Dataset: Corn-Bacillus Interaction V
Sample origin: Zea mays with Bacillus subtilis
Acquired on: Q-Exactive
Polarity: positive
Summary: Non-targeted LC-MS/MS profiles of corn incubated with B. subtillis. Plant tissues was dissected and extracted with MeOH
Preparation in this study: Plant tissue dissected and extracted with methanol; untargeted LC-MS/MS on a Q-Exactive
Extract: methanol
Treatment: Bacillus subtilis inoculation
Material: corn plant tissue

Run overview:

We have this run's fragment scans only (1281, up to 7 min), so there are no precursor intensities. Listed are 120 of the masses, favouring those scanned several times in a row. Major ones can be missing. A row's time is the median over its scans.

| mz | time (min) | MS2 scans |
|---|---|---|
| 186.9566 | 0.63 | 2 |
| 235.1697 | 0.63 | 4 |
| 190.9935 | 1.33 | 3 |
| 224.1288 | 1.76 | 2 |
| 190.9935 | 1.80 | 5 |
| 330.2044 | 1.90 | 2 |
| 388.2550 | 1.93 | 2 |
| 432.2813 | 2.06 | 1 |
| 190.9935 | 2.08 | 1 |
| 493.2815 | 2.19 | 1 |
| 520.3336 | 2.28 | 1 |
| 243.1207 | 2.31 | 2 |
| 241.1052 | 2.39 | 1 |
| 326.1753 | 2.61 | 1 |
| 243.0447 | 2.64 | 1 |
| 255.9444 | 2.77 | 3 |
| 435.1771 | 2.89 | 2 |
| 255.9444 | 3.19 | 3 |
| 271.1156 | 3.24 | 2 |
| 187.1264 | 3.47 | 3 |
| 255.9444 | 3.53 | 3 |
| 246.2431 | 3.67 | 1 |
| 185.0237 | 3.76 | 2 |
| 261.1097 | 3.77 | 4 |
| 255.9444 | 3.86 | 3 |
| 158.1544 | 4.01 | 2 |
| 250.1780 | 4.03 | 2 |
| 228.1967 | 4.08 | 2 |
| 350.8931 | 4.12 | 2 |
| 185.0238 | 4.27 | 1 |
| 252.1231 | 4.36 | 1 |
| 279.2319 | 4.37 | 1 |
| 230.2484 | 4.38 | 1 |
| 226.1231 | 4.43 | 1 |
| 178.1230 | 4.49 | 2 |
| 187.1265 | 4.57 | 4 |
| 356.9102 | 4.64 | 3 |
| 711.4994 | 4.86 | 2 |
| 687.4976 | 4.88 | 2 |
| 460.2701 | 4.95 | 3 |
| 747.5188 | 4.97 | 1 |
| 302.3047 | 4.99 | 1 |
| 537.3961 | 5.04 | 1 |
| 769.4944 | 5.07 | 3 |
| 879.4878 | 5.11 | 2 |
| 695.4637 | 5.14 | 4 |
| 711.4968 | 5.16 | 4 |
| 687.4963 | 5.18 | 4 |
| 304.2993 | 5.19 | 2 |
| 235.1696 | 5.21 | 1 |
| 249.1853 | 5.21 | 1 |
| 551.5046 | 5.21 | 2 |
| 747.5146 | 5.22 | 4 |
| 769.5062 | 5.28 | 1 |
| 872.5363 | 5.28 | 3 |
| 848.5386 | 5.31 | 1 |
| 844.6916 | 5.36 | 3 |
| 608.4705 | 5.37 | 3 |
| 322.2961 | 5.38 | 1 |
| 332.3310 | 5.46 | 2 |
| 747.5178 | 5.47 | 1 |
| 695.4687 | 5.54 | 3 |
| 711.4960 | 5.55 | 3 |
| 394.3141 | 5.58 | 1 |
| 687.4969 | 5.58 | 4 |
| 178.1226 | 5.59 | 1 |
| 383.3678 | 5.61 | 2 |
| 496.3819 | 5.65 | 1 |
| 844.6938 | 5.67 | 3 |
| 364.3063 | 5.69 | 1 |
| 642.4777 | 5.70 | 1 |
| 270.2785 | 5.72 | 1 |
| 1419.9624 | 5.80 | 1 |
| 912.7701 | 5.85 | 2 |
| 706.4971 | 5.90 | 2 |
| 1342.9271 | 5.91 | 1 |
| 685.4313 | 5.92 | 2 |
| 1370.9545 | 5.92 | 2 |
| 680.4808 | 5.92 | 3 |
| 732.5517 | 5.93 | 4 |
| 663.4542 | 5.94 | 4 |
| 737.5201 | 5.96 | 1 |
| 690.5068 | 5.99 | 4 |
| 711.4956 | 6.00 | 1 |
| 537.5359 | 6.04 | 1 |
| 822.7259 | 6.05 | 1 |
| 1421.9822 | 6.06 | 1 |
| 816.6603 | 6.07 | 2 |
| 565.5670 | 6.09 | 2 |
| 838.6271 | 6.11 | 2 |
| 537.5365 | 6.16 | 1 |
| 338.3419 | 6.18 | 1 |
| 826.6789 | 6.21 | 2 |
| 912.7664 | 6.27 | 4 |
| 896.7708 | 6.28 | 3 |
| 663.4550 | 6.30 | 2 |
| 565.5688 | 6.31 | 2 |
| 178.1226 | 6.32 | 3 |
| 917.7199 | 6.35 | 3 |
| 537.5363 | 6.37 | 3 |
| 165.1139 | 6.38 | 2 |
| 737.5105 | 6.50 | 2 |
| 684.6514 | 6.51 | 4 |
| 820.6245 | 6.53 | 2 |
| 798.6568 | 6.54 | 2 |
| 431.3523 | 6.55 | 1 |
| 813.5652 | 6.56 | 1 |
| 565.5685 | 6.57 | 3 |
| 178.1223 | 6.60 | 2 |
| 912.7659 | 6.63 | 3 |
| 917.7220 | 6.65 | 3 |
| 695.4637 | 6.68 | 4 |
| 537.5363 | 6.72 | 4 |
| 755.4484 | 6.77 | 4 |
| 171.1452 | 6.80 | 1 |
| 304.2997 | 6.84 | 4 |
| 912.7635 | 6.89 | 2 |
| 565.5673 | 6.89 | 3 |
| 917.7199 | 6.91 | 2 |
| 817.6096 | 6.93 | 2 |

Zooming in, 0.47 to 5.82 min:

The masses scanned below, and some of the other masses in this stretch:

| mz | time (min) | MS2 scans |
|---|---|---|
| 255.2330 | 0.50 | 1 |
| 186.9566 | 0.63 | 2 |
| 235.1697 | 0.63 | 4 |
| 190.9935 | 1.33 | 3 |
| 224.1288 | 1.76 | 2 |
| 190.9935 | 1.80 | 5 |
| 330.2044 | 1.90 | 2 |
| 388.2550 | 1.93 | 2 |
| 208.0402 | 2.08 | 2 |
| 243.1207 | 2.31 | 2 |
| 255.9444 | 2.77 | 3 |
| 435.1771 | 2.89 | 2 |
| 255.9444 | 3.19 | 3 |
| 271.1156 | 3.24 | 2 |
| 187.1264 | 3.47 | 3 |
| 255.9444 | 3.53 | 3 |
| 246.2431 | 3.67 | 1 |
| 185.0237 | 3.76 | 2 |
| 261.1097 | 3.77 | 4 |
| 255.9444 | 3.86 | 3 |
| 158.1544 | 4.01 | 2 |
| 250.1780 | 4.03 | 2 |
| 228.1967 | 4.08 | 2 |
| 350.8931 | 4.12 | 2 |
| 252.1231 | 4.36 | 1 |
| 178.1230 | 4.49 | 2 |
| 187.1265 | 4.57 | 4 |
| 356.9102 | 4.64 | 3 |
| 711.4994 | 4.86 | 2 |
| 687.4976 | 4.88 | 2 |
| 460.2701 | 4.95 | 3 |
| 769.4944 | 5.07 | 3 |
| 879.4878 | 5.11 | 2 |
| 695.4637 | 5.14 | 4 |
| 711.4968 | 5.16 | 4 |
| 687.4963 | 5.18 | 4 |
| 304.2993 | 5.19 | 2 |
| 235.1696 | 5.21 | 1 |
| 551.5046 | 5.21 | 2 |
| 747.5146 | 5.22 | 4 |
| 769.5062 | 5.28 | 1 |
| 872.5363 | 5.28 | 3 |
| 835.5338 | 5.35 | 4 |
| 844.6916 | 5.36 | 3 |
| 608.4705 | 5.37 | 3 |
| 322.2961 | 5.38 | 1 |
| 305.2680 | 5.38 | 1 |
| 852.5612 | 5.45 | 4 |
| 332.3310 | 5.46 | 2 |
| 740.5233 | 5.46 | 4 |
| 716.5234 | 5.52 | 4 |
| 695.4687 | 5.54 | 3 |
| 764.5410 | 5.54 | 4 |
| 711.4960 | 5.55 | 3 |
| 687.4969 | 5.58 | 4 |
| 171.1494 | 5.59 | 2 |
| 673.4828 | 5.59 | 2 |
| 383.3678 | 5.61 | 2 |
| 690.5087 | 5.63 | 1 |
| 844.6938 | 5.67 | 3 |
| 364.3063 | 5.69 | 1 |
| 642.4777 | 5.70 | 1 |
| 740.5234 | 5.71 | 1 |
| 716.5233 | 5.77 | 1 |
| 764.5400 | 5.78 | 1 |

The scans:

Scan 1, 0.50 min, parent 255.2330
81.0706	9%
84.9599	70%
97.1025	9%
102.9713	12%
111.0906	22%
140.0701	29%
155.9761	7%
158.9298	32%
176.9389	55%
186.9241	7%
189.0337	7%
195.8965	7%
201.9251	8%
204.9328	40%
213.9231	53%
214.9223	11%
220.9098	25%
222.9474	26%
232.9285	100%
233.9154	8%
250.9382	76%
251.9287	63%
Tentative composition C16H31O2+. Much of the strong signal is not assigned to this ion.

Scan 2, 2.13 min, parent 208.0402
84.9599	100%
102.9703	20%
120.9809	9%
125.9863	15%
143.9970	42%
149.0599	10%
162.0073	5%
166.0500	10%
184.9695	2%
Reads as calcium adduct ion (CaC7H10N3O2+). Confidence 0.80.

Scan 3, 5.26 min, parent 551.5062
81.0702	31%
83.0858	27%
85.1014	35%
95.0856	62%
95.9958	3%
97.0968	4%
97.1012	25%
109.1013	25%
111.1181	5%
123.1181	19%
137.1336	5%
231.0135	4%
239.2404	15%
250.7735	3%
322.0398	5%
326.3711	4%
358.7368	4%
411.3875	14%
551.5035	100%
Tentative composition C35H67O4+.
Fragment ions: 81.0702 C6H9+; 83.0858 C6H11+; 85.1014 C6H13+; 95.0856 C7H11+; 97.1012 C7H13+; 109.1013 C8H13+; 551.5035 precursor

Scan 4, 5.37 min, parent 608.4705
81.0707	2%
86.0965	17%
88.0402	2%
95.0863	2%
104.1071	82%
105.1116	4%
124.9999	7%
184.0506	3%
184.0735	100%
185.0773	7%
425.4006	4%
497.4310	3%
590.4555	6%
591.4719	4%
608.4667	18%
Tentatively the lipid LPC 24:0 (C32H66NO7P, [M+H]+). Confidence 0.61.
Fragment ions: 86.0965 C5H12N+; 104.1071 C5H14NO+; 124.9999 C2H6O4P+; 184.0735 C5H15NO4P+; 425.4006 C27H53O3+ (loss of C5H14NO4P); 590.4555 C32H65NO6P+ (loss of H2O); 608.4667 precursor

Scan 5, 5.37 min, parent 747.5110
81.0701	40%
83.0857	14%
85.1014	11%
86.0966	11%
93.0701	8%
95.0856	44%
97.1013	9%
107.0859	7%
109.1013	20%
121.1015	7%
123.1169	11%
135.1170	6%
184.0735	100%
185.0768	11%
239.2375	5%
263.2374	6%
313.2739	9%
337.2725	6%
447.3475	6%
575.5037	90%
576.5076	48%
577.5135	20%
Small ions: 135.1170 C10H15+, 123.1169 C9H15+, 121.1015 C9H13+, 109.1013 C8H13+, 107.0859 C8H11+, 97.1013 C7H13+, 95.0856 C7H11+, 93.0701 C7H9+, 86.0966 C5H12N+, 85.1014 C6H13+, 83.0857 C6H11+, 81.0701 C6H9+.

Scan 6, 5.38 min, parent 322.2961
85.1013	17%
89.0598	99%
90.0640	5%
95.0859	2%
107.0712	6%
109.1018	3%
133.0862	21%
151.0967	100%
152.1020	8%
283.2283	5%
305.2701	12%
Tentatively 2-[2-(2-undecoxyethoxy)ethoxy]ethanol, CCCCCCCCCCCOCCOCCOCCO or a related isomer (C17H36O4, [M+NH4]+). Confidence 0.69.
Fragment ions: 85.1013 C6H13+; 107.0712 C4H11O3+; 151.0967 C6H15O4+ (loss of C11H25N); 305.2701 C17H37O4+ (loss of NH3)

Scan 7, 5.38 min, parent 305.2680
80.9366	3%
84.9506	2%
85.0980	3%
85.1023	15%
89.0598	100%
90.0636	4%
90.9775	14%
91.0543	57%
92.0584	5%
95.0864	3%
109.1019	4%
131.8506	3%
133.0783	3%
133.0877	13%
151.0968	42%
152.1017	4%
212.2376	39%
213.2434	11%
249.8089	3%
Comes out with scan 6, and the two masses fit one molecule, C17H36O4, as [M+NH4]+ there and [M+H]+ here. Tentatively 2-[2-(2-undecoxyethoxy)ethoxy]ethanol, CCCCCCCCCCCOCCOCCOCCO or a related isomer (C17H36O4, [M+H]+). Confidence 0.61.
Fragment ions: 91.0543 C7H7+; 151.0968 C6H15O4+ (loss of C11H22)

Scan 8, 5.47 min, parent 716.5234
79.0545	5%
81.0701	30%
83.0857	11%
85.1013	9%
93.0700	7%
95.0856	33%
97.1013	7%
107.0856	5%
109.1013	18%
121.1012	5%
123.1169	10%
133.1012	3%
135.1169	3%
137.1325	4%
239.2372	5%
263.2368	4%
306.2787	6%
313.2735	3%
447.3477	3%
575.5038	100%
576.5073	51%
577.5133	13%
Fragments are those of a phosphatidylethanolamine. Mass fits PE 34:2, C39H74NO8P, as [M+H]+. Sum composition; the individual chains are not resolved.
Fragment ions: 79.0545 C6H7+; 81.0701 C6H9+; 83.0857 C6H11+; 85.1013 C6H13+; 93.0700 C7H9+; 95.0856 C7H11+; 97.1013 C7H13+; 107.0856 C8H11+; 109.1013 C8H13+; 121.1012 C9H13+; 123.1169 C9H15+; 239.2372 C16H31O+; 263.2368 C18H31O+; 306.2787 C20H36NO+; 575.5038 C37H67O4+ (loss of C2H8NO4P)

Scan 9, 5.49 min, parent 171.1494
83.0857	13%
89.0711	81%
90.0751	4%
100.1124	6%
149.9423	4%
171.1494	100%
Likely formula C9H18N2O ([M+H]+, ion C9H19N2O+). Confidence 0.92.
Fragment ions: 83.0857 C6H11+ (loss of C3H8N2O); 89.0711 C3H9N2O+ (loss of C6H10); 100.1124 C6H14N+ (loss of C3H5NO); 171.1494 precursor
Structure candidates for C9H18N2O [M+H]+, most likely first: 2-amino-N-cyclohexylpropanamide, CC(N)C(=O)NC1CCCCC1 (0.08); 2-(methylamino)-N-(1-methylcyclopentyl)acetamide, CNCC(=O)NC1(C)CCCC1 (0.04); 1-Cyclohexyl-3-ethylurea, CCNC(=O)NC1CCCCC1 (0.04); none of these (0.84)

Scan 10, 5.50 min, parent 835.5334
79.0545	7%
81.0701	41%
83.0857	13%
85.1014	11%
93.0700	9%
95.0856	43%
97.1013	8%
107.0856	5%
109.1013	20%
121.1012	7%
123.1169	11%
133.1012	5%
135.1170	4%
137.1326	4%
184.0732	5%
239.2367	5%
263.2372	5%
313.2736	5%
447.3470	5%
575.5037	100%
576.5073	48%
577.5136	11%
Likely formula C43H79O13P ([M+H]+, ion C43H80O13P+). Confidence 0.97.
Fragment ions: 79.0545 C6H7+; 81.0701 C6H9+; 83.0857 C6H11+; 85.1014 C6H13+; 93.0700 C7H9+; 95.0856 C7H11+; 97.1013 C7H13+; 107.0856 C8H11+; 109.1013 C8H13+; 121.1012 C9H13+; 123.1169 C9H15+; 133.1012 C10H13+; 135.1170 C10H15+; 137.1326 C10H17+; 239.2367 C16H31O+; 263.2372 C18H31O+; 313.2736 C19H37O3+; 447.3470 C28H47O4+; 575.5037 C37H67O4+

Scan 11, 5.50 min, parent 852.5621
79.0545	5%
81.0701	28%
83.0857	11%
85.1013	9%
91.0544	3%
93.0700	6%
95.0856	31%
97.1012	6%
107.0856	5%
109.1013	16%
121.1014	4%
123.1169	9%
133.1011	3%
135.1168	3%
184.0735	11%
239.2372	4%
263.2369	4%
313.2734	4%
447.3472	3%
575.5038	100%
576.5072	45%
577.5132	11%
Level 3: PI 34:2 | C43H79O13P | [M+NH4]+.
Fragment ions: 79.0545 C6H7+; 81.0701 C6H9+; 83.0857 C6H11+; 85.1013 C6H13+; 93.0700 C7H9+; 95.0856 C7H11+; 97.1012 C7H13+; 107.0856 C8H11+; 109.1013 C8H13+; 121.1014 C9H13+; 123.1169 C9H15+; 239.2372 C16H31O+; 575.5038 C37H67O4+

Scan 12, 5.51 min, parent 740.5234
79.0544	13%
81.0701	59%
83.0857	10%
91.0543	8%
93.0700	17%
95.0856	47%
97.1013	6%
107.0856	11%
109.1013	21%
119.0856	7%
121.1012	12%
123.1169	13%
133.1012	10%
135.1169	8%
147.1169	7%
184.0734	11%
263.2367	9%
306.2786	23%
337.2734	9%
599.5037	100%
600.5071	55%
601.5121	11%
The ion is C41H75NO8P+. Confidence 1.00. Likely class: Glycerophospholipids.
Fragment ions: 79.0544 C6H7+; 81.0701 C6H9+; 83.0857 C6H11+; 91.0543 C7H7+; 93.0700 C7H9+; 95.0856 C7H11+; 97.1013 C7H13+; 107.0856 C8H11+; 109.1013 C8H13+; 119.0856 C9H11+; 121.1012 C9H13+; 123.1169 C9H15+; 133.1012 C10H13+; 135.1169 C10H15+; 147.1169 C11H15+; 184.0734 C5H15NO4P+; 263.2367 C18H31O+; 306.2786 C20H36NO+; 337.2734 C21H37O3+; 599.5037 C39H67O4+ (loss of C2H8NO4P)

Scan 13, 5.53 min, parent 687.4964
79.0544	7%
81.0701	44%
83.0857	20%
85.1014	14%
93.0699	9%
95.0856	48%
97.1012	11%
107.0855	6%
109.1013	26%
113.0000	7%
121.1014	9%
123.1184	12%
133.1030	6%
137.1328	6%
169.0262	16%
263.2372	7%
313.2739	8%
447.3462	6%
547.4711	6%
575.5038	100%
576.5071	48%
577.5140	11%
Likely formula C38H71O8P ([M+H]+, ion C38H72O8P+). Confidence 0.97.
Fragment ions: 79.0544 C6H7+; 81.0701 C6H9+; 83.0857 C6H11+; 85.1014 C6H13+; 93.0699 C7H9+; 95.0856 C7H11+; 97.1012 C7H13+; 107.0855 C8H11+; 109.1013 C8H13+; 113.0000 CH6O4P+; 121.1014 C9H13+; 137.1328 C10H17+; 169.0262 C4H10O5P+; 263.2372 C18H31O+; 313.2739 C19H37O3+; 447.3462 C28H47O4+; 547.4711 C35H63O4+ (loss of C3H9O4P); 575.5038 C37H67O4+ (loss of CH5O4P)

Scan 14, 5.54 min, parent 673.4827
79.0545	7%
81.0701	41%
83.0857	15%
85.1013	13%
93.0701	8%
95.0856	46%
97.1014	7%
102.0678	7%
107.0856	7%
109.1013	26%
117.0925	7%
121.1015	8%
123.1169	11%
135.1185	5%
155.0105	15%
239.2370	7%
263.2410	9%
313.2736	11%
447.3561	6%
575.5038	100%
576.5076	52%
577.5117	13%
Likely formula C37H69O8P ([M+H]+, ion C37H70O8P+). Confidence 0.97. Likely class: Glycerophospholipids.
Fragment ions: 79.0545 C6H7+; 81.0701 C6H9+; 83.0857 C6H11+; 85.1013 C6H13+; 93.0701 C7H9+; 95.0856 C7H11+; 97.1014 C7H13+; 107.0856 C8H11+; 109.1013 C8H13+; 121.1015 C9H13+; 123.1169 C9H15+; 155.0105 C3H8O5P+; 239.2370 C16H31O+; 313.2736 C19H37O3+; 575.5038 C37H67O4+ (loss of H3PO4)

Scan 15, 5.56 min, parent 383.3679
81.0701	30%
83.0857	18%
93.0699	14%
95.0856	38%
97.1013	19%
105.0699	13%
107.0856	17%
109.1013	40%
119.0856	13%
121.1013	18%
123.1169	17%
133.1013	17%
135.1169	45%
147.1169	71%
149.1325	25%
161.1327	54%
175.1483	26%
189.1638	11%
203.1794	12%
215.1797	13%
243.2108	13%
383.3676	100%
The ion is C28H47+. Confidence 1.00.
Fragment ions: 81.0701 C6H9+; 83.0857 C6H11+; 93.0699 C7H9+; 95.0856 C7H11+; 97.1013 C7H13+; 105.0699 C8H9+; 107.0856 C8H11+; 109.1013 C8H13+; 119.0856 C9H11+; 121.1013 C9H13+; 123.1169 C9H15+; 133.1013 C10H13+; 135.1169 C10H15+; 147.1169 C11H15+; 149.1325 C11H17+; 161.1327 C12H17+; 175.1483 C13H19+; 189.1638 C14H21+ (loss of C14H26); 203.1794 C15H23+ (loss of C13H24); 215.1797 C16H23+ (loss of C12H24); 243.2108 C18H27+ (loss of C10H20); 383.3676 precursor
Structure candidates, most likely first: Campesterol, CC(C)C(C)CCC(C)C1CCC2C3CC=C4CC(O)CCC4(C)C3CCC12C as [M+H-H2O]+ (0.26); 6alpha-hydroxycampestanol, CC(C)C(C)CCC(C)C1CCC2C3CC(O)C4CC(O)CCC4(C)C3CCC12C as [M+H-2H2O]+ (0.04); none of these (0.70)

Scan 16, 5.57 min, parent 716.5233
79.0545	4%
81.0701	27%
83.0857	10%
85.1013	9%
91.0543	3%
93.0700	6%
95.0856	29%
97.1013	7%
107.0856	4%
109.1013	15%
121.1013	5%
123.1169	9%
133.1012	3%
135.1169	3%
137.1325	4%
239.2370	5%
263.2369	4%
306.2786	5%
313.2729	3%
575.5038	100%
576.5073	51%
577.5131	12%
Lipid: PE 34:2 (C39H74NO8P, [M+H]+).
Fragment ions: 81.0701 C6H9+; 83.0857 C6H11+; 85.1013 C6H13+; 93.0700 C7H9+; 95.0856 C7H11+; 97.1013 C7H13+; 109.1013 C8H13+; 121.1013 C9H13+; 123.1169 C9H15+; 239.2370 C16H31O+; 263.2369 C18H31O+; 306.2786 C20H36NO+; 575.5038 C37H67O4+ (loss of C2H8NO4P)

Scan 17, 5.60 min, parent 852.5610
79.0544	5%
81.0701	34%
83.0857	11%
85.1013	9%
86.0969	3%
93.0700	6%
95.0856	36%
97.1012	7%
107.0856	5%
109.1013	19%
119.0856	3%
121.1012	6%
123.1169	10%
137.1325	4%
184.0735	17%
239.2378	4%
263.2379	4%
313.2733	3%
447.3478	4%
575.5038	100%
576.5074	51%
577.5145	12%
phosphatidylinositol; PI 34:2; C43H79O13P; [M+NH4]+.
Fragment ions: 79.0544 C6H7+; 81.0701 C6H9+; 83.0857 C6H11+; 85.1013 C6H13+; 93.0700 C7H9+; 95.0856 C7H11+; 97.1012 C7H13+; 107.0856 C8H11+; 109.1013 C8H13+; 121.1012 C9H13+; 123.1169 C9H15+; 137.1325 C10H17+; 239.2378 C16H31O+; 263.2379 C18H31O+; 447.3478 C28H47O4+; 575.5038 C37H67O4+

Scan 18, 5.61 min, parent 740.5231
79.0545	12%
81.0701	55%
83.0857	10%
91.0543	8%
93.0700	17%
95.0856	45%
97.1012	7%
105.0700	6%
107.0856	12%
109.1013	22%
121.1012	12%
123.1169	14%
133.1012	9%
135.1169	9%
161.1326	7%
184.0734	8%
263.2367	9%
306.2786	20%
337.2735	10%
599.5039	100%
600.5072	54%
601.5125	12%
The ion is C41H75NO8P+. Confidence 1.00. Likely class: Glycerophospholipids.
Fragment ions: 79.0545 C6H7+; 81.0701 C6H9+; 83.0857 C6H11+; 91.0543 C7H7+; 93.0700 C7H9+; 95.0856 C7H11+; 97.1012 C7H13+; 105.0700 C8H9+; 107.0856 C8H11+; 109.1013 C8H13+; 121.1012 C9H13+; 123.1169 C9H15+; 133.1012 C10H13+; 135.1169 C10H15+; 161.1326 C12H17+; 184.0734 C5H15NO4P+; 263.2367 C18H31O+; 306.2786 C20H36NO+; 337.2735 C21H37O3+; 599.5039 C39H67O4+ (loss of C2H8NO4P)

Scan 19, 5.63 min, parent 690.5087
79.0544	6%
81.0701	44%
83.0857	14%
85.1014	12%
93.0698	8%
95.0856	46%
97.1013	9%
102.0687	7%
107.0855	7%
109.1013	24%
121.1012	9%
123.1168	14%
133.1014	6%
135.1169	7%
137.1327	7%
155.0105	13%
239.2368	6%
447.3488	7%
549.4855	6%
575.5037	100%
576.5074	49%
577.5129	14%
The ion is C37H73NO8P+. Confidence 1.00.
Fragment ions: 79.0544 C6H7+; 81.0701 C6H9+; 83.0857 C6H11+; 85.1014 C6H13+; 93.0698 C7H9+; 95.0856 C7H11+; 97.1013 C7H13+; 107.0855 C8H11+; 109.1013 C8H13+; 121.1012 C9H13+; 123.1168 C9H15+; 133.1014 C10H13+; 135.1169 C10H15+; 137.1327 C10H17+; 155.0105 C3H8O5P+; 239.2368 C16H31O+; 549.4855 C35H65O4+ (loss of C2H8NO4P)

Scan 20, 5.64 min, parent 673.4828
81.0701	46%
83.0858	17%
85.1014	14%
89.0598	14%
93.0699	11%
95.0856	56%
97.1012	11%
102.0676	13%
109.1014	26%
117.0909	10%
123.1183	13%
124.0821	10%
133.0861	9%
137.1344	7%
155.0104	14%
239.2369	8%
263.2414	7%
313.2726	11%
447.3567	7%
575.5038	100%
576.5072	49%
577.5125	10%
Likely formula C37H69O8P ([M+H]+, ion C37H70O8P+). Confidence 0.96.
Fragment ions: 81.0701 C6H9+; 83.0858 C6H11+; 85.1014 C6H13+; 93.0699 C7H9+; 95.0856 C7H11+; 97.1012 C7H13+; 109.1014 C8H13+; 117.0909 C6H13O2+; 155.0104 C3H8O5P+; 239.2369 C16H31O+; 313.2726 C19H37O3+; 575.5038 C37H67O4+ (loss of H3PO4)

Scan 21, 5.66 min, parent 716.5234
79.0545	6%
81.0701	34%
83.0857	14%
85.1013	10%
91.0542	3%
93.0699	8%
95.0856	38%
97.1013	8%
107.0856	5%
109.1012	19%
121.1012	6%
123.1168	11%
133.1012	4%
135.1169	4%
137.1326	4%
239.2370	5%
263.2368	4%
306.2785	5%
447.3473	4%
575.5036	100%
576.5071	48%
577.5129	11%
PE 34:2, C39H74NO8P, [M+H]+; phosphatidylethanolamine by its class-specific fragments.
Fragment ions: 79.0545 C6H7+; 81.0701 C6H9+; 83.0857 C6H11+; 85.1013 C6H13+; 93.0699 C7H9+; 95.0856 C7H11+; 97.1013 C7H13+; 107.0856 C8H11+; 109.1012 C8H13+; 121.1012 C9H13+; 123.1168 C9H15+; 133.1012 C10H13+; 137.1326 C10H17+; 239.2370 C16H31O+; 263.2368 C18H31O+; 306.2785 C20H36NO+; 575.5036 C37H67O4+ (loss of C2H8NO4P)

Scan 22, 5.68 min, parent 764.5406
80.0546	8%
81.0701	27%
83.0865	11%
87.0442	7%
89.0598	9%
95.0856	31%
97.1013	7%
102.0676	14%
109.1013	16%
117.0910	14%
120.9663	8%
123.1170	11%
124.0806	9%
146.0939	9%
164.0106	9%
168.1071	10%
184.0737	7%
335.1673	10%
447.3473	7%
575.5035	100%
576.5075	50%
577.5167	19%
PG 34:2, C40H75O10P, [M+NH4]+; phosphatidylglycerol (or its isomer BMP) by its class-specific fragments.
Fragment ions: 81.0701 C6H9+; 83.0865 C6H11+; 87.0442 C4H7O2+; 95.0856 C7H11+; 97.1013 C7H13+; 109.1013 C8H13+; 117.0910 C6H13O2+; 123.1170 C9H15+; 164.0106 C4H7NO4P+; 575.5035 C37H67O4+; 577.5167 C37H69O4+ (loss of C3H10NO6P)

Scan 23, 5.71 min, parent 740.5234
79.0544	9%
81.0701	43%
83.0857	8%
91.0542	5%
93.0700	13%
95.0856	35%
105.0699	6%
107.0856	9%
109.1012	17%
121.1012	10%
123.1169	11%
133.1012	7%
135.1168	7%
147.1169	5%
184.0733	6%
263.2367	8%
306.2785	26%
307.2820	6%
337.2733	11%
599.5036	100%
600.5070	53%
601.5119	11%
The ion is C41H75NO8P+. Confidence 1.00.
Fragment ions: 79.0544 C6H7+; 81.0701 C6H9+; 83.0857 C6H11+; 91.0542 C7H7+; 93.0700 C7H9+; 95.0856 C7H11+; 105.0699 C8H9+; 107.0856 C8H11+; 109.1012 C8H13+; 121.1012 C9H13+; 123.1169 C9H15+; 133.1012 C10H13+; 135.1168 C10H15+; 147.1169 C11H15+; 184.0733 C5H15NO4P+; 263.2367 C18H31O+; 306.2785 C20H36NO+; 337.2733 C21H37O3+; 599.5036 C39H67O4+ (loss of C2H8NO4P)

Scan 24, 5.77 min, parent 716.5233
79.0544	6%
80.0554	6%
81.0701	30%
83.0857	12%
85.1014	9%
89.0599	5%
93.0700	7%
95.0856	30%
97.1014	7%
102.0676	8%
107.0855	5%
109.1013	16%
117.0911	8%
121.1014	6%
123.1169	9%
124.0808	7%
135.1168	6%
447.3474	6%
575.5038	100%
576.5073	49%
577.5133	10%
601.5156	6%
Fragments are those of a phosphatidylethanolamine. Mass fits PE 34:2, C39H74NO8P, as [M+H]+.
Fragment ions: 79.0544 C6H7+; 81.0701 C6H9+; 83.0857 C6H11+; 85.1014 C6H13+; 93.0700 C7H9+; 95.0856 C7H11+; 97.1014 C7H13+; 107.0855 C8H11+; 109.1013 C8H13+; 117.0911 C6H13O2+; 121.1014 C9H13+; 123.1169 C9H15+; 135.1168 C10H15+; 447.3474 C28H47O4+; 575.5038 C37H67O4+ (loss of C2H8NO4P)

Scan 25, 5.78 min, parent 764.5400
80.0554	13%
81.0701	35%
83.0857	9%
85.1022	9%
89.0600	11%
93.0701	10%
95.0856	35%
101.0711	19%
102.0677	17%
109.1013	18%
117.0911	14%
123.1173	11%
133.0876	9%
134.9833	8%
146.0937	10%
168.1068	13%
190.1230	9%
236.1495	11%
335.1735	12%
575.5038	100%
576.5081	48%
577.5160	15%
Fragments are those of a phosphatidylglycerol (or its isomer BMP). Mass fits PG 34:2, C40H75O10P, as [M+NH4]+.
Fragment ions: 81.0701 C6H9+; 83.0857 C6H11+; 85.1022 C6H13+; 93.0701 C7H9+; 95.0856 C7H11+; 109.1013 C8H13+; 117.0911 C6H13O2+; 123.1173 C9H15+; 134.9833 C3H4O4P+; 190.1230 C12H16NO+; 236.1495 C10H22NO5+; 335.1735 C18H25NO5+•; 575.5038 C37H67O4+; 577.5160 C37H69O4+ (loss of C3H10NO6P)

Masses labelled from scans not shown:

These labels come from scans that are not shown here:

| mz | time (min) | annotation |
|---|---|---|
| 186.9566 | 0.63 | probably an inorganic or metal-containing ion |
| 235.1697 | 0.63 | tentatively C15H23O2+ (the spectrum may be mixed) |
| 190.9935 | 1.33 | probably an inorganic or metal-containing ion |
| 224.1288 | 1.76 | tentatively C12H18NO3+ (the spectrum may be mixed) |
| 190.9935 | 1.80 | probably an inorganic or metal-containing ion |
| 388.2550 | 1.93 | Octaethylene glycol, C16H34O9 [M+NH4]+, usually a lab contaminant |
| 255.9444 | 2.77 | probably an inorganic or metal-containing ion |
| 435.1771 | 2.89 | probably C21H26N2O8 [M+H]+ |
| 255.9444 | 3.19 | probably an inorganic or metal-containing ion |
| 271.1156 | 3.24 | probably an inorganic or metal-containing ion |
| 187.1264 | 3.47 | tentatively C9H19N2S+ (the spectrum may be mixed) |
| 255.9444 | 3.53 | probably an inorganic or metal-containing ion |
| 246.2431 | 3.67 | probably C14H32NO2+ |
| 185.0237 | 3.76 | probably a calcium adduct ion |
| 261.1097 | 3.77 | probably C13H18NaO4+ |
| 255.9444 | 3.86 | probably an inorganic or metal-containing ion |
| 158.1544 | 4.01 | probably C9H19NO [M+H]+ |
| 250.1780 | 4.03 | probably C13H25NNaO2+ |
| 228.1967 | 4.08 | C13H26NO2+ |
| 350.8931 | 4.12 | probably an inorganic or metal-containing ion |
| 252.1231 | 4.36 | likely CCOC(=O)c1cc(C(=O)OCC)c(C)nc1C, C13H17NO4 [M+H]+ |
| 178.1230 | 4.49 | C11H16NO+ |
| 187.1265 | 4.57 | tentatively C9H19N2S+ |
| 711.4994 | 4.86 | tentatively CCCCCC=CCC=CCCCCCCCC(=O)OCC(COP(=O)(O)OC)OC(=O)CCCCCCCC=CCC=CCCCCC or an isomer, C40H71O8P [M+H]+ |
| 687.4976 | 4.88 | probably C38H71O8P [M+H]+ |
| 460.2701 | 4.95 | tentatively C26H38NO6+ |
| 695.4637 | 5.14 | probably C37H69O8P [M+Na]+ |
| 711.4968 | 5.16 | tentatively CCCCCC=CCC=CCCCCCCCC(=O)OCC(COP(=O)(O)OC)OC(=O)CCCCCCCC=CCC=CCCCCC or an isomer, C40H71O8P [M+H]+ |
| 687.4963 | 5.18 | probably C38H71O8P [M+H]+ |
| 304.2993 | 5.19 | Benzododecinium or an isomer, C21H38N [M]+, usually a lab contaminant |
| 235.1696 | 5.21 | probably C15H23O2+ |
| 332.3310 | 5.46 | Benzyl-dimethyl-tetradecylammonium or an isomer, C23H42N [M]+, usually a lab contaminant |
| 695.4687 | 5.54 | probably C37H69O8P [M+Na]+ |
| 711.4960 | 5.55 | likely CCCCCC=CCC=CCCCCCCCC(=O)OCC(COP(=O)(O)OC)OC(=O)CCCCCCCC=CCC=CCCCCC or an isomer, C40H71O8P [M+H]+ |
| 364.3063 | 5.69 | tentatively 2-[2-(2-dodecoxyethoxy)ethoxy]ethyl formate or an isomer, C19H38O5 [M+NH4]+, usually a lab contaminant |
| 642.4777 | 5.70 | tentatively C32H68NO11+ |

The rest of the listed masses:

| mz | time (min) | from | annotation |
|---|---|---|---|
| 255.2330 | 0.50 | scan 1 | tentatively C16H31O2+ (the spectrum may be mixed) |
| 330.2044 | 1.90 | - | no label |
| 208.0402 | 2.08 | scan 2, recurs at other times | probably a calcium adduct ion (perhaps background, or a peak's tail) |
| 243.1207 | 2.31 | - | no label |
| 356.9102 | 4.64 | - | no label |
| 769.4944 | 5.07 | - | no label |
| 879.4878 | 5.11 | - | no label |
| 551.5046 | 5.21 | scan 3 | tentatively C35H67O4+ |
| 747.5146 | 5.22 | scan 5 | no label |
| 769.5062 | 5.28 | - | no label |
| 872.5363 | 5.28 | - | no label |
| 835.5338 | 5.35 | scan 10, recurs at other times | probably C43H79O13P [M+H]+ (perhaps background, or a peak's tail) |
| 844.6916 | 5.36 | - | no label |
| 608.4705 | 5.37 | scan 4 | tentatively LPC 24:0, C32H66NO7P [M+H]+ |
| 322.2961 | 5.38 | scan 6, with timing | probably [M+NH4]+ of the molecule that gives 305.2680 (tentatively 2-[2-(2-undecoxyethoxy)ethoxy]ethanol or an isomer), usually a lab contaminant |
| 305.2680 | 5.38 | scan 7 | tentatively 2-[2-(2-undecoxyethoxy)ethoxy]ethanol or an isomer, C17H36O4 [M+H]+, usually a lab contaminant |
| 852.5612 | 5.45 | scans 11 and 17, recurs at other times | PI 34:2, C43H79O13P [M+NH4]+ (perhaps background, or a peak's tail) |
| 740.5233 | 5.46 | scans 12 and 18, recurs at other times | C41H75NO8P+ (perhaps background, or a peak's tail) |
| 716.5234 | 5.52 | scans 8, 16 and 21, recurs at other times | PE 34:2, C39H74NO8P [M+H]+ (perhaps background, or a peak's tail) |
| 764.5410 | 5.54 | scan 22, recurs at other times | PG 34:2 or its isomer BMP, C40H75O10P [M+NH4]+ (perhaps background, or a peak's tail) |
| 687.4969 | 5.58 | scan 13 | probably C38H71O8P [M+H]+ |
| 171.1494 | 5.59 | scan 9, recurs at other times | probably C9H18N2O [M+H]+ (perhaps background, or a peak's tail) |
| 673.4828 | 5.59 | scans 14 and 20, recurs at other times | probably C37H69O8P [M+H]+ (perhaps background, or a peak's tail) |
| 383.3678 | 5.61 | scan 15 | C28H47+ |
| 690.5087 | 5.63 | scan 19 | C37H73NO8P+ |
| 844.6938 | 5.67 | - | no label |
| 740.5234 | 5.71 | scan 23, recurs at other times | C41H75NO8P+ (perhaps background, or a peak's tail) |
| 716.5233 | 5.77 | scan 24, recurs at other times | PE 34:2, C39H74NO8P [M+H]+ (perhaps background, or a peak's tail) |
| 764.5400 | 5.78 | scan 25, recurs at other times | PG 34:2 or its isomer BMP, C40H75O10P [M+NH4]+ (perhaps background, or a peak's tail) |

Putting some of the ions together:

- At 5.38 min, 2 masses probably come from one molecule, tentatively 2-[2-(2-undecoxyethoxy)ethoxy]ethanol or an isomer (C17H36O4), usually a lab contaminant: 305.2680 [M+H]+ and 322.2961 [M+NH4]+.